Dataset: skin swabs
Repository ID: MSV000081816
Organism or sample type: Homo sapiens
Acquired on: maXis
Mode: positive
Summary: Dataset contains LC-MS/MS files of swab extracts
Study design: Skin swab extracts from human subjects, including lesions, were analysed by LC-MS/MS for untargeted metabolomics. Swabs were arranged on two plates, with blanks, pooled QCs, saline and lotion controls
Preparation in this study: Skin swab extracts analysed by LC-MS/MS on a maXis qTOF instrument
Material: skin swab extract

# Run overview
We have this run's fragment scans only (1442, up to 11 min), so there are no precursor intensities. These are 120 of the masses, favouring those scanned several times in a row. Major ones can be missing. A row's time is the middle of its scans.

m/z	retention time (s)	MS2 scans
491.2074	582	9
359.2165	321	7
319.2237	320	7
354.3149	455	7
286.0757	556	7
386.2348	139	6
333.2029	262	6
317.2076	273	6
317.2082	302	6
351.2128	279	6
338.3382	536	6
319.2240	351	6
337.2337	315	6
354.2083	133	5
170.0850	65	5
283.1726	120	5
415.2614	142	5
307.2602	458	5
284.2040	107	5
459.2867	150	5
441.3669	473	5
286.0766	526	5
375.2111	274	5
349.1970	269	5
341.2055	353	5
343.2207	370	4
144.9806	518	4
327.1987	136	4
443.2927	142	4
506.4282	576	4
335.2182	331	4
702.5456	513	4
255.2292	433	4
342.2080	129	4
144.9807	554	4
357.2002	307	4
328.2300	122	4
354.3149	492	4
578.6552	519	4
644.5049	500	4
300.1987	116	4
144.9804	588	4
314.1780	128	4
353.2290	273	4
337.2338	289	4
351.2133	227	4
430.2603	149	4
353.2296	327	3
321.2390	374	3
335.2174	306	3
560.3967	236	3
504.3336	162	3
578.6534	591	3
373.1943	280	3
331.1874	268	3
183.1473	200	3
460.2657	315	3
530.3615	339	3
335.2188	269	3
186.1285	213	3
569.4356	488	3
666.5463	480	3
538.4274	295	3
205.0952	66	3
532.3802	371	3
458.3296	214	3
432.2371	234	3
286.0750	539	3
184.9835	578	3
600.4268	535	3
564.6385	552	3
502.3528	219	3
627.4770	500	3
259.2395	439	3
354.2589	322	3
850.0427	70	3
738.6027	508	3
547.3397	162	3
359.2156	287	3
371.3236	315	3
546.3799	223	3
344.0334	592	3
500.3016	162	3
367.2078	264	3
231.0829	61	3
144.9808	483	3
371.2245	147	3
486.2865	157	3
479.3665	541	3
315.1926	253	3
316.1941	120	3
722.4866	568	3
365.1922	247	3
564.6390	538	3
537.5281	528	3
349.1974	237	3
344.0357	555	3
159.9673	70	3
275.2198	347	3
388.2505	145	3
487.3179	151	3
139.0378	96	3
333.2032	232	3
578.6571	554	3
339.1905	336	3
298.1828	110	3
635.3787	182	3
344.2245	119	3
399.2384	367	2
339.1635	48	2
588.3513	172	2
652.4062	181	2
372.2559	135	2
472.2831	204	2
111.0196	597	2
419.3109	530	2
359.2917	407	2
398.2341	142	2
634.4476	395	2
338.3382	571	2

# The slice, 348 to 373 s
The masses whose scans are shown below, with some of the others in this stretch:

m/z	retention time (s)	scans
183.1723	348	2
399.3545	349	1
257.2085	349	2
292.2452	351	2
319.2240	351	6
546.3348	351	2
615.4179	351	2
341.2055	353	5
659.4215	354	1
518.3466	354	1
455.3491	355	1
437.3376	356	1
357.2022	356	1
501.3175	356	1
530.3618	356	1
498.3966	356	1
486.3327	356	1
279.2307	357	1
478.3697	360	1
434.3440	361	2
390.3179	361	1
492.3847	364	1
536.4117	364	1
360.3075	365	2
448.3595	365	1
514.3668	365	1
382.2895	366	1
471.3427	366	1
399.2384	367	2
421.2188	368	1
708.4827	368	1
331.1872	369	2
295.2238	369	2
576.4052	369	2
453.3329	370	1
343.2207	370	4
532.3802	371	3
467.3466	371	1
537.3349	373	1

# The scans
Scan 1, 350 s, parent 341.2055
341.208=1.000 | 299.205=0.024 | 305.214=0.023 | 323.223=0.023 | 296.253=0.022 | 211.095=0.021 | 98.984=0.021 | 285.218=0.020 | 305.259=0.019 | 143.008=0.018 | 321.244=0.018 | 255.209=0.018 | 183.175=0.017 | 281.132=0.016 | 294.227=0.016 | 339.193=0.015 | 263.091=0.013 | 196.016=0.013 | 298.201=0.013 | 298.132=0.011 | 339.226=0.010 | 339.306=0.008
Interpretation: Best ion formula, uncertain: C20H30NaO3+. A better scan would help confirm this.

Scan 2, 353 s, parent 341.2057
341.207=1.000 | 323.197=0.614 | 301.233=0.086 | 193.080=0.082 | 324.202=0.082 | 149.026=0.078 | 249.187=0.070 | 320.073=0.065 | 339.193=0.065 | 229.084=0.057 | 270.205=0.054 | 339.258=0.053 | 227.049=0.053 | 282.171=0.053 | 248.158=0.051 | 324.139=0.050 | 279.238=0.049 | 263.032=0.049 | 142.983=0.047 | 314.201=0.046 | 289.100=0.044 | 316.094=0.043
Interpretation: Best ion formula, uncertain: C20H30NaO3+. (p = 0.52).
Peaks: m/z 229.084 C12H14NaO3+; m/z 249.187 C16H25O2+ loss of C4H5NaO; m/z 323.197 C20H28NaO2+ loss of H2O; m/z 341.207 precursor
Possible structures for C20H30O3 [M+Na]+ (probability): (Ent-7alpha)-7-Hydroxy-8(14),15-pimaradien-19-oic acid, C=CC1(C)C=C2C(O)CC3C(C)(C(=O)O)CCCC3(C)C2CC1: 15%; none of these: 85%

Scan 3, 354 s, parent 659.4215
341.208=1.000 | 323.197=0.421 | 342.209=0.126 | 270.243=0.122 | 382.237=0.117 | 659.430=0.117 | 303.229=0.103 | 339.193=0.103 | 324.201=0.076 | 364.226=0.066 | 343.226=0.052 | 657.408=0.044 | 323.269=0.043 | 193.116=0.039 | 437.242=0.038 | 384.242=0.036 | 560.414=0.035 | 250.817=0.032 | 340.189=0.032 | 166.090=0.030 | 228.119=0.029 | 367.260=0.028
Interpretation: Best ion formula, uncertain: C40H60NaO6+. (p = 0.83)

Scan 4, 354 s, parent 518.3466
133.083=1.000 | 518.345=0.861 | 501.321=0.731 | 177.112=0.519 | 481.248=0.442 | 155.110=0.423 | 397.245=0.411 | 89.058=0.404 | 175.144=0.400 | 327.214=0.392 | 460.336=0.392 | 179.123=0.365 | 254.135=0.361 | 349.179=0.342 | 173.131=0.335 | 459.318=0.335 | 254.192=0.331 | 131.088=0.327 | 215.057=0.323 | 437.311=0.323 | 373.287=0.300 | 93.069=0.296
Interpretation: Best ion formula, uncertain: C30H48NO6+. This ion alone may not settle the call.

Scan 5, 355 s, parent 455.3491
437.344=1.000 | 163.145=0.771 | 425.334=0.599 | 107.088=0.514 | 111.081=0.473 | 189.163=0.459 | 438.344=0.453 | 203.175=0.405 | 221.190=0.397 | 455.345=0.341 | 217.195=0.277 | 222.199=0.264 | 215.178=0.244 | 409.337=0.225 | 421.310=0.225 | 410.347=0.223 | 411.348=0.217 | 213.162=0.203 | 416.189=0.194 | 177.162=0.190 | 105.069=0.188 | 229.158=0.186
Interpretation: Best ion formula, uncertain: C30H47O3+. (p = 0.80).
Peaks: m/z 105.069 C8H9+; m/z 111.081 C7H11O+; m/z 177.162 C13H21+; m/z 189.163 C14H21+; m/z 213.162 C16H21+; m/z 215.178 C16H23+; m/z 217.195 C16H25+; m/z 221.190 C15H25O+; m/z 229.158 C16H21O+; m/z 421.310 C29H41O2+; m/z 437.344 C30H45O2+ loss of H2O

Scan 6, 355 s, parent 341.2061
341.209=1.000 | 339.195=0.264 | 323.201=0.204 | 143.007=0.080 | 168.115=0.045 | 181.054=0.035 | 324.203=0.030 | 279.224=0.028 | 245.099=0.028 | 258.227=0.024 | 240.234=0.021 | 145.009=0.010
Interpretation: Ion formula C20H30NaO3+; adduct and structure open. This ion alone may not settle the call.

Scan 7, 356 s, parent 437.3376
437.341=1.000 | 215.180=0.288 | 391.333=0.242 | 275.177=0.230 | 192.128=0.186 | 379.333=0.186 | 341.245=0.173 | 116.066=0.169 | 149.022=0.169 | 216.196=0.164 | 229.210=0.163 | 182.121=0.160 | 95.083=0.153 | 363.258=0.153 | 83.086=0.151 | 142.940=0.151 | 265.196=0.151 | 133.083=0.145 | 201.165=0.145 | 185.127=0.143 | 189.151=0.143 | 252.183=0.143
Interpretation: Best ion formula, uncertain: C30H45O2+. A better scan would help confirm this. Much of the strong signal is not assigned to this ion.

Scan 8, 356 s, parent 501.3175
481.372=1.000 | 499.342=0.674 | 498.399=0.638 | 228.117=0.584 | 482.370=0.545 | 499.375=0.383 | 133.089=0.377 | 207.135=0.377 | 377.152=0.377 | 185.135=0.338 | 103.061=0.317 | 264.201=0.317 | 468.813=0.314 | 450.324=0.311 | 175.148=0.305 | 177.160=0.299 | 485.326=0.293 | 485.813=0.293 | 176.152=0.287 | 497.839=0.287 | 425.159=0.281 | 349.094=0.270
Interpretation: Best ion formula, uncertain: C30H45O6+. A better scan would help confirm this. Much of the strong signal is not assigned to this ion.

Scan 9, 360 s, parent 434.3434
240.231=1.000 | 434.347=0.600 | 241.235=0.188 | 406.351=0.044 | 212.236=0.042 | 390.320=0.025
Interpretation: Ion C23H48NO6+, likely [M+H]+ of C23H47NO6; structure open. (p = 0.84).
Peaks: m/z 212.236 C14H30N+; m/z 240.231 C15H30NO+; m/z 406.351 C22H48NO5+ loss of CO; m/z 434.347 precursor
Possible structures for C23H47NO6 [M+H]+ (probability): CCCCCCCCCCCCN(C=O)CCOCCOCCOCCOCCO (in silico): 23%; none of these: 77%

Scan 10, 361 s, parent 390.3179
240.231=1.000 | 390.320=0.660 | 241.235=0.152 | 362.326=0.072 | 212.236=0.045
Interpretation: Ion C21H44NO5+, likely [M+H]+ of C21H43NO5; structure open. (p = 0.82).
Peaks: m/z 212.236 C14H30N+; m/z 240.231 C15H30NO+; m/z 362.326 C20H44NO4+ loss of CO; m/z 390.320 precursor
Possible structures for C21H43NO5 [M+H]+ (probability): CCCCCCCCCCCCN(C=O)CCOCCOCCOCCO (in silico): 23%; none of these: 77%

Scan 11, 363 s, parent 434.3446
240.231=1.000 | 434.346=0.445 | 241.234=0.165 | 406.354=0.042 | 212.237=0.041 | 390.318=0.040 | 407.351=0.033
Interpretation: Ion C23H48NO6+, likely [M+H]+ of C23H47NO6; structure open. (p = 0.84).
Peaks: m/z 212.237 C14H30N+; m/z 240.231 C15H30NO+; m/z 406.354 C22H48NO5+ loss of CO; m/z 434.346 precursor
Possible structures for C23H47NO6 [M+H]+ (probability): CCCCCCCCCCCCN(C=O)CCOCCOCCOCCOCCO (in silico): 23%; none of these: 77%

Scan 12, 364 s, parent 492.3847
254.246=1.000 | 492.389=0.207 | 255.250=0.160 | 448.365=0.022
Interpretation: Best ion formula, uncertain: C26H54NO7+. (p = 0.68).
Peaks: m/z 254.246 C16H32NO+; m/z 492.389 precursor

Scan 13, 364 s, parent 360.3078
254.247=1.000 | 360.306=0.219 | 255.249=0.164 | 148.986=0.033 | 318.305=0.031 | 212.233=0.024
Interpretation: Ion C20H42NO4+, likely [M+H]+ of C20H41NO4; structure open. (p = 0.82).
Peaks: m/z 254.247 C16H32NO+
Possible structures for C20H41NO4 [M+H]+ (probability): CCCCCCCCCCCCCC(=O)NCCOCCOCCO (in silico): 16%; none of these: 84%

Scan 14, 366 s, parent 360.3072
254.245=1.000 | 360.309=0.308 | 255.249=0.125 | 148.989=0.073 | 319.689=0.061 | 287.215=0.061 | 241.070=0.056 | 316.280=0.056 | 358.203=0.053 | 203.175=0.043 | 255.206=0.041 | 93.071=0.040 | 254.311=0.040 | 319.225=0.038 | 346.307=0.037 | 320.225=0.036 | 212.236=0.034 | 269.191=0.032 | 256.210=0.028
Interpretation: Ion C20H42NO4+, likely [M+H]+ of C20H41NO4; structure open. A better scan would help confirm this. (p = 0.77).
Peaks: m/z 254.245 C16H32NO+; m/z 360.309 precursor
Possible structures for C20H41NO4 [M+H]+ (probability): CCCCCCCCCCCCCC(=O)NCCOCCOCCO (in silico): 12%; none of these: 88%

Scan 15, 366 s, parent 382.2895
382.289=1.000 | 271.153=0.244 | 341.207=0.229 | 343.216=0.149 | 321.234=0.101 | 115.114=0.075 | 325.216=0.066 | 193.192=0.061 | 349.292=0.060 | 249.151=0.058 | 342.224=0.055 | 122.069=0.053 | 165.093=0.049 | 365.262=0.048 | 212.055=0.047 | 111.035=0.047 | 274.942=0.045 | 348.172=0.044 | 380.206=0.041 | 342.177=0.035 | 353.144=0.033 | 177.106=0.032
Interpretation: Comes out with scan 13, and the two masses fit one molecule, C20H41NO4, as [M+H]+ there and [M+Na]+ here. The ion is then C20H41NNaO4+.

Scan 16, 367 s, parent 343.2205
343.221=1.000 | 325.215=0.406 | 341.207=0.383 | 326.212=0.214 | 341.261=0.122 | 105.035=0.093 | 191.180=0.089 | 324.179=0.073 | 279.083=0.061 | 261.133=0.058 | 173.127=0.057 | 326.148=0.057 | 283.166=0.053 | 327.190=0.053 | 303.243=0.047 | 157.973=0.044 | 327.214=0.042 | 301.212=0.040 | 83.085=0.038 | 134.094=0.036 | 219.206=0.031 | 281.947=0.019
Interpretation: Best ion formula, uncertain: C20H32NaO3+. A better scan would help confirm this.

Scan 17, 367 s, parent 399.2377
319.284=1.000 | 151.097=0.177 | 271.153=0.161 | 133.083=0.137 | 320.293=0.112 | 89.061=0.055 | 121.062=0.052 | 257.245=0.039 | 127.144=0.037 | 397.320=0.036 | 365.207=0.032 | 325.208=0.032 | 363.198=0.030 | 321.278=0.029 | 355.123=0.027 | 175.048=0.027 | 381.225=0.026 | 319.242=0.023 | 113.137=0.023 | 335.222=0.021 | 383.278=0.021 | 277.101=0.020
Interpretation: Best ion formula, uncertain: C18H39O7S+. A better scan would help confirm this. (p = 0.53).
Peaks: m/z 89.061 C4H9O2+; m/z 151.097 C6H15O4+; m/z 319.284 C18H39O4+ loss of SO3
Possible structures for C18H38O7S [M+H]+ (probability): 2-[2-(2-dodecoxyethoxy)ethoxy]ethyl hydrogen sulfate, CCCCCCCCCCCCOCCOCCOCCOS(=O)(=O)O: 29%; none of these: 71%

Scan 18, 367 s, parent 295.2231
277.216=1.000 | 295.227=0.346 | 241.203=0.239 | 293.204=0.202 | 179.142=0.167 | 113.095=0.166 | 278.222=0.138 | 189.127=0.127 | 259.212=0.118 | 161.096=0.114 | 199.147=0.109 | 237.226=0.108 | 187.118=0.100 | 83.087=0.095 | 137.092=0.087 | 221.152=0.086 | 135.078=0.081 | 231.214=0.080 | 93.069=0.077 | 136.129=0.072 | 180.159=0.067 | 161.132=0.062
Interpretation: Ion formula C18H31O3+; adduct and structure open. A better scan would help confirm this. (p = 0.97).
Peaks: m/z 83.087 C6H11+; m/z 93.069 C7H9+; m/z 113.095 C7H13O+; m/z 161.096 C11H13O+; m/z 161.132 C12H17+; m/z 179.142 C12H19O+; m/z 199.147 C15H19+; m/z 221.152 C14H21O2+ loss of C4H10O; m/z 277.216 C18H29O2+ loss of H2O; m/z 295.227 precursor

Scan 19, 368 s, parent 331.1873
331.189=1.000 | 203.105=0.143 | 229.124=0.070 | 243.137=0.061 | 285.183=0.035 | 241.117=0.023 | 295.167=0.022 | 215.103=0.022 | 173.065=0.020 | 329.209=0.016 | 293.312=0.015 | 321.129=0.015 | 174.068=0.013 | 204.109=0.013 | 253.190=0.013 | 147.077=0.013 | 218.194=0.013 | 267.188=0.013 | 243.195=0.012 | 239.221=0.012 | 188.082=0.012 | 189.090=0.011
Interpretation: Ion C20H27O4+, likely [M+H]+ of C20H26O4; structure open. (p = 0.81). Likely class: Prenol lipids.
Peaks: m/z 189.090 C12H13O2+; m/z 203.105 C13H15O2+; m/z 229.124 C15H17O2+; m/z 243.137 C16H19O2+ loss of C4H8O2; m/z 285.183 C19H25O2+ loss of CH2O2; m/z 295.167 C20H23O2+ loss of 2 H2O; m/z 331.189 precursor

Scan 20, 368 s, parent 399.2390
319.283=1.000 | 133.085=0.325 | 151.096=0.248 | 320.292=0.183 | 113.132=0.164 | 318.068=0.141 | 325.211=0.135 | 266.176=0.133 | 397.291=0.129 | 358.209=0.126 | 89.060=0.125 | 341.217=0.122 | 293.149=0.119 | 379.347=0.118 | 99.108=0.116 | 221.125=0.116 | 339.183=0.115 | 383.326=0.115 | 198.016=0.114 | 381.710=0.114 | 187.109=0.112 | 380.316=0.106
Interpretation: Ion formula C18H39O7S+; adduct and structure open. A better scan would help confirm this.

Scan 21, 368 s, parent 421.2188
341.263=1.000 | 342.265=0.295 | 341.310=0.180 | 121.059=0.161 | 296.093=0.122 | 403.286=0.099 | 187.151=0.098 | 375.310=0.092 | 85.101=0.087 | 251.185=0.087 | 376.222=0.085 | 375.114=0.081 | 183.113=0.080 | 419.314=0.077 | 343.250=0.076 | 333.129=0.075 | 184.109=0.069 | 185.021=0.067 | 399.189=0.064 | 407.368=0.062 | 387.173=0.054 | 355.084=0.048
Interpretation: Ion C18H38NaO7S+, likely [M+Na]+ of C18H38O7S; structure open. A better scan would help confirm this. (p = 0.70).
Peaks: m/z 85.101 C6H13+; m/z 187.151 C11H23S+; m/z 341.263 C18H38NaO4+ loss of SO3
Possible structures for C18H38O7S [M+Na]+ (probability): 2-[2-(2-dodecoxyethoxy)ethoxy]ethyl hydrogen sulfate, CCCCCCCCCCCCOCCOCCOCCOS(=O)(=O)O: 33%; none of these: 67%

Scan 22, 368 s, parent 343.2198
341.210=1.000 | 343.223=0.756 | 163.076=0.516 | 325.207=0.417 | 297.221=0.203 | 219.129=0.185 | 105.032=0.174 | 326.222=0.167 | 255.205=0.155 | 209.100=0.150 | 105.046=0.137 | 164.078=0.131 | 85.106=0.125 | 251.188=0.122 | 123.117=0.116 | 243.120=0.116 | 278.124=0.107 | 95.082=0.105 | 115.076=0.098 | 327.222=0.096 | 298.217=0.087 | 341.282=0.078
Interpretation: Best ion formula, uncertain: C20H32NaO3+. A better scan would help confirm this.

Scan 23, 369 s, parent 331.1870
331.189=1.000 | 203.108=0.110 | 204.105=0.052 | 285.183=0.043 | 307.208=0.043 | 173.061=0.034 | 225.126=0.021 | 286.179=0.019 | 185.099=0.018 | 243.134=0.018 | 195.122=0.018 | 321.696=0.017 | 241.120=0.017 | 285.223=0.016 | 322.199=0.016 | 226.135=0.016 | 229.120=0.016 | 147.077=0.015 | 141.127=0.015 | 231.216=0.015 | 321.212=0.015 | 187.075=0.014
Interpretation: Best ion formula, uncertain: C20H27O4+.

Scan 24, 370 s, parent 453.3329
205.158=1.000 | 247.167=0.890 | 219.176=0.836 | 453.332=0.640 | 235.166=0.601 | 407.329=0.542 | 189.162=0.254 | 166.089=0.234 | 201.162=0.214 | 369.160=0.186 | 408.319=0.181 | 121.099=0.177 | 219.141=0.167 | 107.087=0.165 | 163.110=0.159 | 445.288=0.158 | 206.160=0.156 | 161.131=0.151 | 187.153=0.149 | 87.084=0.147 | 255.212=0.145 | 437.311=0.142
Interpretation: Best ion formula, uncertain: C30H45O3+. (p = 0.68).
Peaks: m/z 107.087 C8H11+; m/z 161.131 C12H17+; m/z 163.110 C11H15O+; m/z 189.162 C14H21+; m/z 201.162 C15H21+; m/z 205.158 C14H21O+; m/z 219.176 C15H23O+; m/z 247.167 C16H23O2+; m/z 255.212 C19H27+; m/z 407.329 C29H43O+ loss of CH2O2; m/z 453.332 precursor

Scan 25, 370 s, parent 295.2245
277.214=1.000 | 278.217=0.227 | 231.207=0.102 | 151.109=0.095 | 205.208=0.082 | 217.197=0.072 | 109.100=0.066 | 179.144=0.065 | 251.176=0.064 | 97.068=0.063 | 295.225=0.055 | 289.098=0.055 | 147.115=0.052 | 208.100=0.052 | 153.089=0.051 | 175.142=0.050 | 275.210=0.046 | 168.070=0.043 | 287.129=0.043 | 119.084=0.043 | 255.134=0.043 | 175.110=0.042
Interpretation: Ion C18H31O3+, likely [M+H]+ of C18H30O3; structure open. (p = 0.86).
Peaks: m/z 109.100 C8H13+; m/z 119.084 C9H11+; m/z 153.089 C9H13O2+; m/z 179.144 C12H19O+; m/z 217.197 C16H25+ loss of C2H6O3; m/z 277.214 C18H29O2+ loss of H2O; m/z 295.225 precursor

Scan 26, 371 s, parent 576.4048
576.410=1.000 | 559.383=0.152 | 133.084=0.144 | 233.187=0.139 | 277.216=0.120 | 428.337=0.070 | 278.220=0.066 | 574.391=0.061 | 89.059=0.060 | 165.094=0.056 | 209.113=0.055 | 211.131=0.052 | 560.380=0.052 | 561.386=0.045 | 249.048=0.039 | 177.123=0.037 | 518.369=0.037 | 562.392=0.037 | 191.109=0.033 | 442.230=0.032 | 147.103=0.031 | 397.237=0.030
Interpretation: Best ion formula, uncertain: C30H58NO9+. The call may need more than this one scan. (p = 0.71).
Peaks: m/z 89.059 C4H9O2+; m/z 133.084 C6H13O3+; m/z 147.103 C7H15O3+; m/z 211.131 C12H19O3+; m/z 277.216 C18H29O2+; m/z 428.337 C24H46NO5+; m/z 518.369 C27H52NO8+ loss of C3H6O; m/z 559.383 C30H55O9+ loss of NH3; m/z 560.380 C29H54NO9+ loss of CH4; m/z 562.392 C29H56NO9+ loss of CH2; m/z 576.410 precursor

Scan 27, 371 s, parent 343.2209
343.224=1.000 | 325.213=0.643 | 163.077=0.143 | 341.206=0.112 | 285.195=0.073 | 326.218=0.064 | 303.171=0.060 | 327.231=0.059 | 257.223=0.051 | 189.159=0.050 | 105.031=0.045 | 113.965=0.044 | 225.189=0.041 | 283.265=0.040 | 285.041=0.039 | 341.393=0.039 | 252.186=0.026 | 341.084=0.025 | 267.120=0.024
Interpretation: Best ion formula, uncertain: C20H32NaO3+. A better scan would help confirm this. (p = 0.75).
Peaks: m/z 105.031 C5H6NaO+; m/z 163.077 C10H11O2+; m/z 325.213 C20H30NaO2+ loss of H2O; m/z 343.224 precursor

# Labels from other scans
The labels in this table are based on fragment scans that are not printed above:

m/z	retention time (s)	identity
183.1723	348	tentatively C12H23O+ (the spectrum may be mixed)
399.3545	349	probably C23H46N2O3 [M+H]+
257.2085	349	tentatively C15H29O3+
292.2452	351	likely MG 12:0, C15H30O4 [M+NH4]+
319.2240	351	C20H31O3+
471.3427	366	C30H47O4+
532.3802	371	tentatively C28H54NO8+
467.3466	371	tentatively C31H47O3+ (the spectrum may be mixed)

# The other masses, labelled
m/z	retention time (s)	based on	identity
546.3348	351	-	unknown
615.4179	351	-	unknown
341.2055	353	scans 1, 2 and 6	tentatively C20H30NaO3+
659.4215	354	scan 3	tentatively C40H60NaO6+
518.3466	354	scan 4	tentatively C30H48NO6+
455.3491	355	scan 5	tentatively C30H47O3+
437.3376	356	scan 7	tentatively C30H45O2+ (the spectrum may be mixed)
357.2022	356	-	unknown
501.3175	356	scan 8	tentatively C30H45O6+ (the spectrum may be mixed)
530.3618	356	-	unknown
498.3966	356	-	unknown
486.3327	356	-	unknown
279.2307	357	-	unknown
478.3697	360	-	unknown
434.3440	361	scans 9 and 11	probably C23H47NO6 [M+H]+
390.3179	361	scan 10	probably C21H43NO5 [M+H]+
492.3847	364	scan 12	tentatively C26H54NO7+
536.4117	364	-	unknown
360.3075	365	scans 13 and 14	probably C20H41NO4 [M+H]+
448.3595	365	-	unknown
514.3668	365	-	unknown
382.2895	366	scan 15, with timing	probably [M+Na]+ of the molecule that gives 360.3075 (C20H41NO4)
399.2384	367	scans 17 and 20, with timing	probably [M+H]+ of the molecule that gives 421.2188 (C18H38O7S)
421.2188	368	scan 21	probably C18H38O7S [M+Na]+
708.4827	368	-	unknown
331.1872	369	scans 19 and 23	probably C20H26O4 [M+H]+
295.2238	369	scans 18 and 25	probably C18H30O3 [M+H]+
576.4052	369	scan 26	tentatively C30H58NO9+
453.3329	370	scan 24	tentatively C30H45O3+
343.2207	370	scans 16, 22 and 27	tentatively C20H32NaO3+
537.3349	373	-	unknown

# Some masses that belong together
- At 365 s, 2 masses probably come from one molecule, C20H41NO4: 360.3075 [M+H]+ and 382.2895 [M+Na]+.
- At 368 s, 2 masses probably come from one molecule, C18H38O7S: 421.2188 [M+Na]+ and 399.2384 [M+H]+.